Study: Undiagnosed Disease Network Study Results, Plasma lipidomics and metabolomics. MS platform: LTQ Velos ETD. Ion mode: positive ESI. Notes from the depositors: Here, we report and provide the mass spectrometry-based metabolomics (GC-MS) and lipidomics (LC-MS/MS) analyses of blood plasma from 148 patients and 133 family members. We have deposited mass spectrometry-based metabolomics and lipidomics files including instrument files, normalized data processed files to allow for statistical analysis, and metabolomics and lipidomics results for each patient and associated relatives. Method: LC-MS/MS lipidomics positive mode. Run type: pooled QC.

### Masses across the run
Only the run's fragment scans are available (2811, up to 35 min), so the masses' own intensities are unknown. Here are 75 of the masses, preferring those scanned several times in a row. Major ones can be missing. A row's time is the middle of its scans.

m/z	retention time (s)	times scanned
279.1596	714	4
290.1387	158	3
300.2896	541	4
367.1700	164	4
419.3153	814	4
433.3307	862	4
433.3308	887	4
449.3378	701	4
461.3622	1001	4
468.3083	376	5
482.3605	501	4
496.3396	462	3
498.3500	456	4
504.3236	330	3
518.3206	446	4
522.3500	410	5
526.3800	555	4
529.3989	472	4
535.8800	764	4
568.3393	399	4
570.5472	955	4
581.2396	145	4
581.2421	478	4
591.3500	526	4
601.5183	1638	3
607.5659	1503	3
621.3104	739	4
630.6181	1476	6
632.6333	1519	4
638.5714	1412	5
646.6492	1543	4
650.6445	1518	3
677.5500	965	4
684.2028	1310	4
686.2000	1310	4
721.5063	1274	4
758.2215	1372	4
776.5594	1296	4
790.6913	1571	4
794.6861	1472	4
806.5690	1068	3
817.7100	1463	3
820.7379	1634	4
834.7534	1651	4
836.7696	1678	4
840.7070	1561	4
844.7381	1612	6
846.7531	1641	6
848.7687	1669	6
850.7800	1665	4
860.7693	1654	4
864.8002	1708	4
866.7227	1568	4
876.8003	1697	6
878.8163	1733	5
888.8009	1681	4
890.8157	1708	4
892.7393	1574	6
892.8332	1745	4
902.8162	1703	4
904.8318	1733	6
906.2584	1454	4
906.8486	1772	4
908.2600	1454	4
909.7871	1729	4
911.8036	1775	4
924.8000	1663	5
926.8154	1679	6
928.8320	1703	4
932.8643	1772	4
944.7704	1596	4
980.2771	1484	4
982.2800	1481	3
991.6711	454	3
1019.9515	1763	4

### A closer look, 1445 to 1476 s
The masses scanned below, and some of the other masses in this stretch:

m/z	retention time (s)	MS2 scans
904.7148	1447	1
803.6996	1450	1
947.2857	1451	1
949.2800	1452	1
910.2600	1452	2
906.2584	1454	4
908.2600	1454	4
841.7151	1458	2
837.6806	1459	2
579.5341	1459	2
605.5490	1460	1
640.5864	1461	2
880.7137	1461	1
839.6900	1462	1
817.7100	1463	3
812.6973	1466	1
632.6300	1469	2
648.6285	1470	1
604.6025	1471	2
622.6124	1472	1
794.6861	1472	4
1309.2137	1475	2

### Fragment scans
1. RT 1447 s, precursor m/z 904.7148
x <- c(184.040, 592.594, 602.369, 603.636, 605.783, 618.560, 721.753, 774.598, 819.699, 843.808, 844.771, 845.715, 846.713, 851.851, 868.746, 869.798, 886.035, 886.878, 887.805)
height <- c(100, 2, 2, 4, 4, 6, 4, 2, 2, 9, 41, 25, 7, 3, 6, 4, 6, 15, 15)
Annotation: Ion formula probably C54H99NO7P+. This scan alone may not settle the call.

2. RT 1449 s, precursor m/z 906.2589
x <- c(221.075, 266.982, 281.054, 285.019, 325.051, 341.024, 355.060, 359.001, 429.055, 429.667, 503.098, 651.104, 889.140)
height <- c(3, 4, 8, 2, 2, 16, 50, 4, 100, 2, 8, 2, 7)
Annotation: Likely siloxane background ion. This scan alone may not settle the call. Estimated probability 0.93.

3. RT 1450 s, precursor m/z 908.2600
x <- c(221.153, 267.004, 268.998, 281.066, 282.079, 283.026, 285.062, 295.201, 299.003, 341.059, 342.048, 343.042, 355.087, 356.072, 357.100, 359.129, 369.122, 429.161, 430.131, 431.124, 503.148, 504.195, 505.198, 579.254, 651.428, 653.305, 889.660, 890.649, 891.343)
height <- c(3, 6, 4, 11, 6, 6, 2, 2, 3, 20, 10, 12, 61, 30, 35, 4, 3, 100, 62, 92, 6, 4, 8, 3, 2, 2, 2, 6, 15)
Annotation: Likely siloxane background ion. This scan alone may not settle the call. Estimated probability 0.93.

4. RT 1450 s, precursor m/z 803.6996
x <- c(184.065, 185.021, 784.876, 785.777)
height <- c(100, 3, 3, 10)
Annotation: A weak lead: SM 41:0;O2, C46H95N2O6P, [M+H]+. Estimated probability 0.53.

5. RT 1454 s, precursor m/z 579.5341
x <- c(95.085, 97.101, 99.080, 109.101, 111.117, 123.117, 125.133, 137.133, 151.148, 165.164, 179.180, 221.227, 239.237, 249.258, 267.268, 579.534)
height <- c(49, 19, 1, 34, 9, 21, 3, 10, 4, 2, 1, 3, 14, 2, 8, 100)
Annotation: The ion is C37H71O4+. Estimated probability 1.00.
Annotated peaks:
- m/z 95.085 C7H11+
- m/z 97.101 C7H13+
- m/z 109.101 C8H13+
- m/z 111.117 C8H15+
- m/z 123.117 C9H15+
- m/z 125.133 C9H17+
- m/z 137.133 C10H17+
- m/z 151.148 C11H19+
- m/z 165.164 C12H21+
- m/z 221.227 C16H29+
- m/z 239.237 C16H31O+
- m/z 249.258 C18H33+
- m/z 267.268 C18H35O+
- m/z 579.534 C37H71O4+ precursor

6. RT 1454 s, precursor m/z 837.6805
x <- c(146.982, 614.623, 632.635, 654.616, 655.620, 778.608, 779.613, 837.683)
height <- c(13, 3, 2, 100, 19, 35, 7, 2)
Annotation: Ion C47H95N2NaO6P+, likely [M+Na]+ of C47H95N2O6P; structure open. Estimated probability 0.99.
Annotated peaks:
- m/z 146.982 C2H5NaO4P+
- m/z 778.608 C44H86NNaO6P+
- m/z 837.683 C47H95N2NaO6P+ precursor

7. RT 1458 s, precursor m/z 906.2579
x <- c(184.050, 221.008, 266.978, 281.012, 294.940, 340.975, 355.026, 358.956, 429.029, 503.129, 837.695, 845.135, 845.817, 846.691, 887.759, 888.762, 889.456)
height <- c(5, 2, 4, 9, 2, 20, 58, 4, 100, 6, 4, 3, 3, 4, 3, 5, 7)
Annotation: Likely siloxane background ion. This scan alone may not settle the call. Estimated probability 0.93.

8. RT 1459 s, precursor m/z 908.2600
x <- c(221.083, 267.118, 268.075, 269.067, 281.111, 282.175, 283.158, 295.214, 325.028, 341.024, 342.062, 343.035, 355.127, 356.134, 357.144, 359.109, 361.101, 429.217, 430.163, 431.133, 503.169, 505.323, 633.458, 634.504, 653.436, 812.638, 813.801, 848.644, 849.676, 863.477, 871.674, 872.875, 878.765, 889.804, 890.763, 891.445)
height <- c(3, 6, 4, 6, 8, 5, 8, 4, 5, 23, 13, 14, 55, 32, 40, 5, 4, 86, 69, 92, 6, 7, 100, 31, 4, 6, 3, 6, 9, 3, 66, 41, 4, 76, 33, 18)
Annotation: Likely siloxane background ion. This scan alone may not settle the call. Estimated probability 0.93.

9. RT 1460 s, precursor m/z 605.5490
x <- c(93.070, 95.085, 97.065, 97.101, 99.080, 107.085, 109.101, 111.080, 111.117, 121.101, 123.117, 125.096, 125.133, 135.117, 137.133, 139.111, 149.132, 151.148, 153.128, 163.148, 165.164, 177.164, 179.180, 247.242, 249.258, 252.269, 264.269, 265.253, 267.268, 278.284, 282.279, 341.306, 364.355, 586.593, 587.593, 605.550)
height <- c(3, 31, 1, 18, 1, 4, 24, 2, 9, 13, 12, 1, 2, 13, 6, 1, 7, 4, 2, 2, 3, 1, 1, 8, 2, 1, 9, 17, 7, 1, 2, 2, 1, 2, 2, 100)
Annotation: Ion C39H73O4+, likely [M+H-H2O]+ of C39H74O5; structure open. Estimated probability 0.95.
Annotated peaks:
- m/z 93.070 C7H9+
- m/z 95.085 C7H11+
- m/z 97.101 C7H13+
- m/z 107.085 C8H11+
- m/z 109.101 C8H13+
- m/z 111.080 C7H11O+
- m/z 111.117 C8H15+
- m/z 121.101 C9H13+
- m/z 123.117 C9H15+
- m/z 125.133 C9H17+
- m/z 135.117 C10H15+
- m/z 137.133 C10H17+
- m/z 149.132 C11H17+
- m/z 151.148 C11H19+
- m/z 153.128 C10H17O+
- m/z 163.148 C12H19+
- m/z 165.164 C12H21+
- m/z 247.242 C18H31+
- m/z 249.258 C18H33+
- m/z 265.253 C18H33O+
- m/z 267.268 C18H35O+
- m/z 341.306 C21H41O3+
- m/z 605.550 C39H73O4+ precursor

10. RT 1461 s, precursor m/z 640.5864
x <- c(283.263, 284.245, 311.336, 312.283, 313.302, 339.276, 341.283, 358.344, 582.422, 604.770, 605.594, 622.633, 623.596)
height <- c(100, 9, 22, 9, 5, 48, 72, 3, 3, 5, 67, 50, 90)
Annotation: Ion formula probably C39H78NO5+.

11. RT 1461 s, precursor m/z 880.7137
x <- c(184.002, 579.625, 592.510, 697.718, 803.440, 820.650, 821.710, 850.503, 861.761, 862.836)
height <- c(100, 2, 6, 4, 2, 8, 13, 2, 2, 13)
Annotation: Likely the lipid PC O-44:4 (C52H98NO7P, [M+H]+). This scan alone may not settle the call. Estimated probability 0.77.

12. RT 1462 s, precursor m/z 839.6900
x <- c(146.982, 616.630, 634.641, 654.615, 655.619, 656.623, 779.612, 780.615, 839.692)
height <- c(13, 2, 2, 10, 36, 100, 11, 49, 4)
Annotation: Ion formula probably C47H95N2NaO6P+. The selected precursor is its M+2 isotope peak. Estimated probability 0.63.

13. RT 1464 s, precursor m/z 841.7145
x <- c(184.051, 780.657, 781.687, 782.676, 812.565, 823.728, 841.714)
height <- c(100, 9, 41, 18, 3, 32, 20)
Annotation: Likely the lipid SM 44:2;O2 (C49H97N2O6P, [M+H]+). This scan alone may not settle the call. Estimated probability 0.79.
Annotated peaks:
- m/z 184.051 C12H8O2+•
- m/z 782.676 C47H93NO5P+
- m/z 841.714 C49H98N2O6P+ precursor

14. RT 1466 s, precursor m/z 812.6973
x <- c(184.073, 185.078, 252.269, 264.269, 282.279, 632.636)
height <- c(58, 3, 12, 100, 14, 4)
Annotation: Fragments are those of a hexosylceramide. Mass fits HexCer 18:1;O2/24:0, C48H93NO8, as [M+H]+.
Annotated peaks:
- m/z 252.269 C17H34N+
- m/z 264.269 C18H34N+
- m/z 282.279 C18H36NO+
- m/z 632.636 C42H82NO2+

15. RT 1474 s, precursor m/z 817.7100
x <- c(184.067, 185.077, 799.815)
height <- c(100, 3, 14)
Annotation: Ion formula probably C47H96N2O6P+. The selected precursor is its M+2 isotope peak.

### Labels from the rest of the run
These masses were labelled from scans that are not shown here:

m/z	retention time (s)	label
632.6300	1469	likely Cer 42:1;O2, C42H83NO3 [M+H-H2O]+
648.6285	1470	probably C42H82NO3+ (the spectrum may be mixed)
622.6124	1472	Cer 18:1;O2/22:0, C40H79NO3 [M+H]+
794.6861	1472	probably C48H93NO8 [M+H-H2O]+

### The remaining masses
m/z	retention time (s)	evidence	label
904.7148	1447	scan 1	tentatively C54H99NO7P+
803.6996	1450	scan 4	tentatively SM 41:0;O2, C46H95N2O6P [M+H]+
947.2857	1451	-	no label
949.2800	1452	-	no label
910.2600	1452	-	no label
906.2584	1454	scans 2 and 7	probably a siloxane background ion
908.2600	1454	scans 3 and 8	probably a siloxane background ion
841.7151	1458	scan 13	likely SM 44:2;O2, C49H97N2O6P [M+H]+
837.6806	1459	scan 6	probably C47H95N2O6P [M+Na]+
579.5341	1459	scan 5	C37H71O4+
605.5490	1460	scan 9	probably C39H74O5 [M+H-H2O]+
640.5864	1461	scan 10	tentatively C39H78NO5+
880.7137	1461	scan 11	likely PC O-44:4, C52H98NO7P [M+H]+
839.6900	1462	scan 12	perhaps an isotope peak of C47H95N2NaO6P+
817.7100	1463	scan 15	perhaps an isotope peak of C47H96N2O6P+
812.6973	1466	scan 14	HexCer 18:1;O2/24:0, C48H93NO8 [M+H]+
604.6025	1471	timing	probably [M+H-H2O]+ of the molecule that gives 622.6124 (Cer 18:1;O2/22:0)
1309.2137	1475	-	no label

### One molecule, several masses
- At 1472 s, 2 masses probably come from one molecule, Cer 18:1;O2/22:0 (C40H79NO3): 622.6124 [M+H]+ and 604.6025 [M+H-H2O]+.